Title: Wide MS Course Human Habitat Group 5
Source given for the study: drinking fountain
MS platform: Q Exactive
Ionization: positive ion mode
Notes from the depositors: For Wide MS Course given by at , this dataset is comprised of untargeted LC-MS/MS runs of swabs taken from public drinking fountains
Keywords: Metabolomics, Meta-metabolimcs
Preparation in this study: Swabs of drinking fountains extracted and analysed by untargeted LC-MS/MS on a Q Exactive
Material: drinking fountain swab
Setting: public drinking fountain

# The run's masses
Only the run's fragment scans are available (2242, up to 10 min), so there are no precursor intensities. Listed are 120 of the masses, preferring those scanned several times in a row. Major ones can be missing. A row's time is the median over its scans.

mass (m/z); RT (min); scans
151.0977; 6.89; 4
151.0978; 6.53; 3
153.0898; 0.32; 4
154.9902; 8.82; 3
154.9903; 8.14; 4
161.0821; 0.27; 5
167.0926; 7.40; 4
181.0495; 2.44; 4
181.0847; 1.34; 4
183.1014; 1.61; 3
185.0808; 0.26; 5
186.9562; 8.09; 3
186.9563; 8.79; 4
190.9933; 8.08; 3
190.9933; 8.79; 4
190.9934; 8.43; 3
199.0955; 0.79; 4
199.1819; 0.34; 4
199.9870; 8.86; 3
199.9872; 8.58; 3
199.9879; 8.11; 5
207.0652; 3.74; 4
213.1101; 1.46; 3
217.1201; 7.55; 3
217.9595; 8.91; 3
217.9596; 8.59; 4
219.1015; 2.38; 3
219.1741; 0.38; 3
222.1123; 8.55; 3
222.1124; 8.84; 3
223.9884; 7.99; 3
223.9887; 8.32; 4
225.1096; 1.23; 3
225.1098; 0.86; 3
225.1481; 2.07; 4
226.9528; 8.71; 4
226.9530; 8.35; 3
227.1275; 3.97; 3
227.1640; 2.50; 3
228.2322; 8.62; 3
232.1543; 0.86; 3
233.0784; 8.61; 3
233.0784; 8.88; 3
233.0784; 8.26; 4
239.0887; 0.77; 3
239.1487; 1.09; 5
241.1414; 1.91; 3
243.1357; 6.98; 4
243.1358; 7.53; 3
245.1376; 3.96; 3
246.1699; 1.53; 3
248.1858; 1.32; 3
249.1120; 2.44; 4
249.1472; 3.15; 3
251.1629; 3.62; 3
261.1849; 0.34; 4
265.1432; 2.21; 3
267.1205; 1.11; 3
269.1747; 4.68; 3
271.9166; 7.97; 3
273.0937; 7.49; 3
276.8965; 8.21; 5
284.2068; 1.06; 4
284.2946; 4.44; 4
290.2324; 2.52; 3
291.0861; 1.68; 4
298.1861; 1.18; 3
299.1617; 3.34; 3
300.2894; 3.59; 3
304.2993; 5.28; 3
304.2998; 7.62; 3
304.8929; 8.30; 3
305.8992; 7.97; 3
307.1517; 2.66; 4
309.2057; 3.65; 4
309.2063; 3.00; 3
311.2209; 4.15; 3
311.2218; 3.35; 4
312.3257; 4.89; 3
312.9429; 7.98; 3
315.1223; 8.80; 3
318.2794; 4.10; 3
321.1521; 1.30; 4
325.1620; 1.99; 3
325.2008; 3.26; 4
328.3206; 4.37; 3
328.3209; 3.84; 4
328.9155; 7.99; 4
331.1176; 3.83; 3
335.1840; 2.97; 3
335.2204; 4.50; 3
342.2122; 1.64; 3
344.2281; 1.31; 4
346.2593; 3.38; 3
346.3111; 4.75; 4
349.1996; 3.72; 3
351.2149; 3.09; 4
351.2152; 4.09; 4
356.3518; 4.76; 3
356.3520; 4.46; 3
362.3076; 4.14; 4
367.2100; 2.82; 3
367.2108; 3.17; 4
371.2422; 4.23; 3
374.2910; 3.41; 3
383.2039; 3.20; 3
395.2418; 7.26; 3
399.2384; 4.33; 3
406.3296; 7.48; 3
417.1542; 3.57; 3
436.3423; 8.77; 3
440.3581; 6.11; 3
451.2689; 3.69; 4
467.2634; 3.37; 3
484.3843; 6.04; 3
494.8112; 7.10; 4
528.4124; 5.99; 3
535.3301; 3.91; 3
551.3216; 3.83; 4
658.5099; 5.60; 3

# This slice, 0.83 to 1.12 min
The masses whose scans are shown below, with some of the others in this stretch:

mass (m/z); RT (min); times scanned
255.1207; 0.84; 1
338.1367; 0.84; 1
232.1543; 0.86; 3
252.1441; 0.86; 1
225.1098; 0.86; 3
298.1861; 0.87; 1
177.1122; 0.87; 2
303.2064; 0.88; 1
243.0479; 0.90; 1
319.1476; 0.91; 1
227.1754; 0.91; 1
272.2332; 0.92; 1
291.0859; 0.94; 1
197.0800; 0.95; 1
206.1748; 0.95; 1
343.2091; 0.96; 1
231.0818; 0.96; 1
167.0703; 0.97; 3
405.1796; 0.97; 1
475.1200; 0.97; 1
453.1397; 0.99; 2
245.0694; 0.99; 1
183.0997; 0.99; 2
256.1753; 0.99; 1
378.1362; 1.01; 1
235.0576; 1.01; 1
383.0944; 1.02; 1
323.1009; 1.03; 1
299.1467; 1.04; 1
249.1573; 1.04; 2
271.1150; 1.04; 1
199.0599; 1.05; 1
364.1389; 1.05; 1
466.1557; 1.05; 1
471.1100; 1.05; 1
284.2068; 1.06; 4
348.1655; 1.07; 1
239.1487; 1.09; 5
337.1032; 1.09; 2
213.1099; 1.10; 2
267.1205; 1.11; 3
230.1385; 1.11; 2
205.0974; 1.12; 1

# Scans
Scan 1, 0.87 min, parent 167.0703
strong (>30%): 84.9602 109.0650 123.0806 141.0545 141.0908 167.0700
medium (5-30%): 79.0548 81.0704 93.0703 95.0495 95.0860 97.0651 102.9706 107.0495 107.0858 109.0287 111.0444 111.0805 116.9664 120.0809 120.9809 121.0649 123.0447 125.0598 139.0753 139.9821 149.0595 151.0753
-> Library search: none. Formula: undetermined. Mass differences fit C2H2O to 125.0598, CO2 to 123.0806, C2H2O3 to 93.0703, C3H2O3 to 81.0704. Small ions: 141.0545 C7H9O3+, 125.0598 C7H9O2+, 123.0806 C8H11O+, 123.0447 C7H7O2+, 121.0649 C8H9O+, 111.0805 C7H11O+, 111.0444 C6H7O2+, 109.0650 C7H9O+, 109.0287 C6H5O2+, 107.0858 C8H11+, 107.0495 C7H7O+, 97.0651 C6H9O+, 95.0860 C7H11+, 95.0495 C6H7O+, 93.0703 C7H9+, 81.0704 C6H9+, 79.0548 C6H7+.

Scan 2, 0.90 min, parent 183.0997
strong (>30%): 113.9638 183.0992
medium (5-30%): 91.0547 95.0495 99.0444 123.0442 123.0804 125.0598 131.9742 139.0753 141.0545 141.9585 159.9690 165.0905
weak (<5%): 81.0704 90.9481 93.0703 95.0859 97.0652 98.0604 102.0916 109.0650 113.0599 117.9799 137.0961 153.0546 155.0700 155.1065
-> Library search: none. Formula: undetermined. Mass differences fit H2O to 165.0905. Small ions: 155.1065 C9H15O2+, 155.0700 C8H11O3+, 153.0546 C8H9O3+, 141.0545 C7H9O3+, 137.0961 C9H13O+, 125.0598 C7H9O2+, 123.0804 C8H11O+, 123.0442 C7H7O2+, 109.0650 C7H9O+, 102.0916 C5H12NO+.

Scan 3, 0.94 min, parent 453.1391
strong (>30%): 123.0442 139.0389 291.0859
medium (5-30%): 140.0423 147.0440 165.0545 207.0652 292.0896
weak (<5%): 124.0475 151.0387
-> Tentatively Catechin 7-O-glucopyranoside, OCC1OC(Oc2cc(O)c3c(c2)OC(c2ccc(O)c(O)c2)C(O)C3)C(O)C(O)C1O or a related isomer (C21H24O11, [M+H]+). Estimated probability 0.50. Likely class: Flavonoids.
Fragment ions: 123.0442 C7H7O2+; 139.0389 C7H7O3+; 147.0440 C9H7O2+; 151.0387 C8H7O3+; 165.0545 C9H9O3+; 207.0652 C11H11O4+; 291.0859 C15H15O6+

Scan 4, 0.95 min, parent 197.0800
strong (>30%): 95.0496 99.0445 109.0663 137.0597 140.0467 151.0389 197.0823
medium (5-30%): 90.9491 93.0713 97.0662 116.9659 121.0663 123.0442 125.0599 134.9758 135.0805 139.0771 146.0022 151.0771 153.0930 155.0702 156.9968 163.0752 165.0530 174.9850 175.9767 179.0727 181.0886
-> Composition C10H13O4+; not identified further. This scan alone may not settle the call.

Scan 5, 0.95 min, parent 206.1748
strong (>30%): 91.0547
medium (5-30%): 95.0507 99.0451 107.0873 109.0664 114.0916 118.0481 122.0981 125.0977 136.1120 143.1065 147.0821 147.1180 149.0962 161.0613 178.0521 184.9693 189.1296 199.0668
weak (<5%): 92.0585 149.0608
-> Tentative composition C10H24NO3+. Estimated probability 0.79.
Fragment ions: 91.0547 C7H7+; 143.1065 C8H15O2+

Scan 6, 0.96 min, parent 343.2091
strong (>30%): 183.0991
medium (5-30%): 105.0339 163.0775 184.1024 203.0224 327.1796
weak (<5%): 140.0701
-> Tentative composition C16H32NaO6+. Estimated probability 0.85.
Fragment ions: 105.0339 C7H5O+; 183.0991 C8H16NaO3+

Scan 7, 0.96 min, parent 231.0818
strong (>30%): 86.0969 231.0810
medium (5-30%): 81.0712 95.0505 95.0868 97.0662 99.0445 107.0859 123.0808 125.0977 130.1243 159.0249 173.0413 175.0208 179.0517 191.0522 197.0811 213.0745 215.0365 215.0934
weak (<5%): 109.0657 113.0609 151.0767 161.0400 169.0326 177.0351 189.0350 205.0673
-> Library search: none. Formula: undetermined. Small ions: 123.0808 C8H11O+, 107.0859 C8H11+, 99.0445 C5H7O2+, 86.0969 C5H12N+.

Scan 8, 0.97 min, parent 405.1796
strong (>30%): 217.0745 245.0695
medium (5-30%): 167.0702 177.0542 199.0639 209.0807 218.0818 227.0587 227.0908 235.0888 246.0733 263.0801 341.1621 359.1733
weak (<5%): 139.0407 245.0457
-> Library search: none. Ranked ion formulas (unconfirmed): C16H29N4O6S+, score 0.18.

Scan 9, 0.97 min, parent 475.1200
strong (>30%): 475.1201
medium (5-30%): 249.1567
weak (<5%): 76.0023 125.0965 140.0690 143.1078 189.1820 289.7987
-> Comes out with scan 3, and together they fit one molecule, C21H24O11, as [M+H]+ there and [M+Na]+ here. That would make the ion C21H24NaO11+.

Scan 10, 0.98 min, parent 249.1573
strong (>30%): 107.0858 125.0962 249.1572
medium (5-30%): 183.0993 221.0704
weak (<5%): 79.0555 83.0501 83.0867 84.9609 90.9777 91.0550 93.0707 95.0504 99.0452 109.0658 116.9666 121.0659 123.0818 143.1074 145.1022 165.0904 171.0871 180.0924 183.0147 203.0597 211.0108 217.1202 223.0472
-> Composition C12H22N2NaO2+; not identified further. This scan alone may not settle the call. Estimated probability 0.97.
Ranked candidates for C6H11NO [2M+Na]+: N-Formylpiperidine, O=CN1CCCCC1, p=0.09; 3-(2-methylpropyl)aziridin-2-one, CC(C)CC1NC1=O, p=0.03; none of these, p=0.88
Fragment ions: 83.0501 C5H7O+; 91.0550 C7H7+; 93.0707 C7H9+; 107.0858 C8H11+; 109.0658 C7H9O+; 125.0962 C8H13O+; 143.1074 C8H15O2+; 145.1022 C11H13+; 165.0904 C10H13O2+; 249.1572 C12H22N2NaO2+ precursor

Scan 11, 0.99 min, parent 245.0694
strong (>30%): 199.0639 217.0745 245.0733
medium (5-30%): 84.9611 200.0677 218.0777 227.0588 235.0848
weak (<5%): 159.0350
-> Likely metal adduct ion. Estimated probability 0.85.

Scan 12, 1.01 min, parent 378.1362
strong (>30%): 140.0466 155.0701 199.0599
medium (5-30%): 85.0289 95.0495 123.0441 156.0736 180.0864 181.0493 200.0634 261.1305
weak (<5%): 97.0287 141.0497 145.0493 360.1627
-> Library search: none. Ranked ion formulas (unconfirmed): C19H24NO5S+, score 0.32; C13H25NNaO10+, score 0.17. Small ions: 155.0701 C8H11O3+, 123.0441 C7H7O2+, 95.0495 C6H7O+, 85.0289 C4H5O2+.

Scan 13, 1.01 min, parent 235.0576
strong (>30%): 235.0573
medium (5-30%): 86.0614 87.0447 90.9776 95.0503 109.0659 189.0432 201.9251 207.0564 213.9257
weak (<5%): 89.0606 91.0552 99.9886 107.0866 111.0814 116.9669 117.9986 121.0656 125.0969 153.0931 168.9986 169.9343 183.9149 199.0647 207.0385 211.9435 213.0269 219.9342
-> Tentative composition C10H12NaO5+. This scan alone may not settle the call.

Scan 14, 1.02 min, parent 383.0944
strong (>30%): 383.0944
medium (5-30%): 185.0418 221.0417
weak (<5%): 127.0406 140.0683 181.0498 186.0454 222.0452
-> C15H20NaO10+; most likely C15H20O10 as [M+Na]+. No structure assigned. Estimated probability 0.96.
Ranked candidates for C15H20O10 [M+Na]+: Benzoic acid + 1O, 2MeO, O-Hex, COc1cc(C(=O)OC2OC(CO)C(O)C(O)C2O)cc(OC)c1O, p=0.11; Glucosyringic acid, COc1cc(C(=O)O)cc(OC)c1OC1OC(CO)C(O)C(O)C1O, p=0.10; COc1cc(C(=O)OC2OC(CO)C(O)C(O)C2O)cc(O)c1OC, p=0.06; none of these, p=0.73
Fragment ions: 181.0498 C9H9O4+; 185.0418 C6H10NaO5+; 221.0417 C9H10NaO5+; 383.0944 C15H20NaO10+ precursor

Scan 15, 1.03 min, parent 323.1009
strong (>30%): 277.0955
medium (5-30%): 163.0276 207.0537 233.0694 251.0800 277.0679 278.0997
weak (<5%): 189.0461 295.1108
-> Likely metal adduct ion. Estimated probability 0.51.

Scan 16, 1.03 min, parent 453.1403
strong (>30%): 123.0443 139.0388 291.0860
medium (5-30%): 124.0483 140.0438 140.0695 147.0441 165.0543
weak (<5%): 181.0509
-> Tentatively Catechin 7-O-glucopyranoside, OCC1OC(Oc2cc(O)c3c(c2)OC(c2ccc(O)c(O)c2)C(O)C3)C(O)C(O)C1O or a related isomer (C21H24O11, [M+H]+). Estimated probability 0.50. Likely class: Flavonoids.
Fragment ions: 123.0443 C7H7O2+; 139.0388 C7H7O3+; 147.0441 C9H7O2+; 165.0543 C9H9O3+; 291.0860 C15H15O6+

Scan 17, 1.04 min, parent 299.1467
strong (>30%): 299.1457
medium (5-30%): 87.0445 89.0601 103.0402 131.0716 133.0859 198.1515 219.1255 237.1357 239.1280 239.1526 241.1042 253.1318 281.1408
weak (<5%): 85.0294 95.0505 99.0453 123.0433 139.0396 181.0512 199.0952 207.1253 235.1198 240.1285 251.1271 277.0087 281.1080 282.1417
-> Tentative composition C13H24NaO6+. This scan alone may not settle the call.

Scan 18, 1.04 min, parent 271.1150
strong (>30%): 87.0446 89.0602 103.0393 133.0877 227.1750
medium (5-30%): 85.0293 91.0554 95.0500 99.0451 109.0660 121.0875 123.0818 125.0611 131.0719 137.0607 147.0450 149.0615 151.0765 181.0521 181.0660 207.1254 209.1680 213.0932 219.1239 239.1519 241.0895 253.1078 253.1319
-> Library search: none. Formula: undetermined. Small ions: 103.0393 C4H7O3+, 89.0602 C4H9O2+, 87.0446 C4H7O2+.

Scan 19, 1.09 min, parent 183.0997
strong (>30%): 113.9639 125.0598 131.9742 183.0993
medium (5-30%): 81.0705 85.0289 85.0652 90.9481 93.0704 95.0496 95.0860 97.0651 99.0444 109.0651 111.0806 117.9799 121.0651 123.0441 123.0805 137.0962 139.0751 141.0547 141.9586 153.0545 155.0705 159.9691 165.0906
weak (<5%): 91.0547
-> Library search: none. Formula: undetermined. Small ions: 153.0545 C8H9O3+, 141.0547 C7H9O3+, 125.0598 C7H9O2+, 123.0805 C8H11O+, 123.0441 C7H7O2+, 111.0806 C7H11O+, 109.0651 C7H9O+, 85.0652 C5H9O+.

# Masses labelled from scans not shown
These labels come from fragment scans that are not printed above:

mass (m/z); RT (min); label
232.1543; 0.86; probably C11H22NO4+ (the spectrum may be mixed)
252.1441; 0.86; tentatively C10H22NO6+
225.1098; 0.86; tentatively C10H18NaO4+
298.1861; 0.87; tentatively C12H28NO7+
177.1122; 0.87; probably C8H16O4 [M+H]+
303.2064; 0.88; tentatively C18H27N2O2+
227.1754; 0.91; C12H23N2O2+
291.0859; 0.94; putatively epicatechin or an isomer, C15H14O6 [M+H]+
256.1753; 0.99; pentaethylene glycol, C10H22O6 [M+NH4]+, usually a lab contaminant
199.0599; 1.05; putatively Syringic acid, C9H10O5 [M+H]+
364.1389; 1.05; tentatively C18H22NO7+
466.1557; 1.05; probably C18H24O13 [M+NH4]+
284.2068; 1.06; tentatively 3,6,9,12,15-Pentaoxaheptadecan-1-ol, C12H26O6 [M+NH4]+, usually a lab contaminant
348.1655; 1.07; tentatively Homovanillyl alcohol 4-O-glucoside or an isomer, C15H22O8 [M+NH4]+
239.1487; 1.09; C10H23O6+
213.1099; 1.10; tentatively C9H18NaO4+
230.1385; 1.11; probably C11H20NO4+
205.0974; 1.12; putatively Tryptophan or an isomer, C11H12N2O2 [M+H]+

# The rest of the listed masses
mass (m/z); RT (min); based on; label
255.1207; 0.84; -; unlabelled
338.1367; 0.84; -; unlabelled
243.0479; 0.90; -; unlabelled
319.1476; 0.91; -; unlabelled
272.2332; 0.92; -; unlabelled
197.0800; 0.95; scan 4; probably C10H13O4+
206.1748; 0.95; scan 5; tentatively C10H24NO3+
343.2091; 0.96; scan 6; tentatively C16H32NaO6+
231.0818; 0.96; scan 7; unlabelled
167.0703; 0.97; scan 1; unlabelled
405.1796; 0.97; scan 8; unlabelled
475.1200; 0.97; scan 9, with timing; probably [M+Na]+ of the molecule that gives 453.1397 (tentatively Catechin 7-O-glucopyranoside or an isomer)
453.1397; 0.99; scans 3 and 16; tentatively Catechin 7-O-glucopyranoside or an isomer, C21H24O11 [M+H]+
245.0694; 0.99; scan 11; probably a metal adduct ion
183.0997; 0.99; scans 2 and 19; unlabelled
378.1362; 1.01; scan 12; unlabelled
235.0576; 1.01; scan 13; tentatively C10H12NaO5+
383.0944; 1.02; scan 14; probably C15H20O10 [M+Na]+
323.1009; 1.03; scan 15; probably a metal adduct ion
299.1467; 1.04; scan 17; tentatively C13H24NaO6+
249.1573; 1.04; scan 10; probably C12H22N2NaO2+
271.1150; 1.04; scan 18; unlabelled
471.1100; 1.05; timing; probably [M+Na]+ of the molecule that gives 466.1557 (C18H24O13)
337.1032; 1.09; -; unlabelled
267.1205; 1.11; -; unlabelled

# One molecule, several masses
- At 0.99 min, 2 masses probably come from one molecule, tentatively Catechin 7-O-glucopyranoside or an isomer (C21H24O11): 453.1397 [M+H]+ and 475.1200 [M+Na]+.
- At 1.05 min, 2 masses probably come from one molecule, C18H24O13: 466.1557 [M+NH4]+ and 471.1100 [M+Na]+.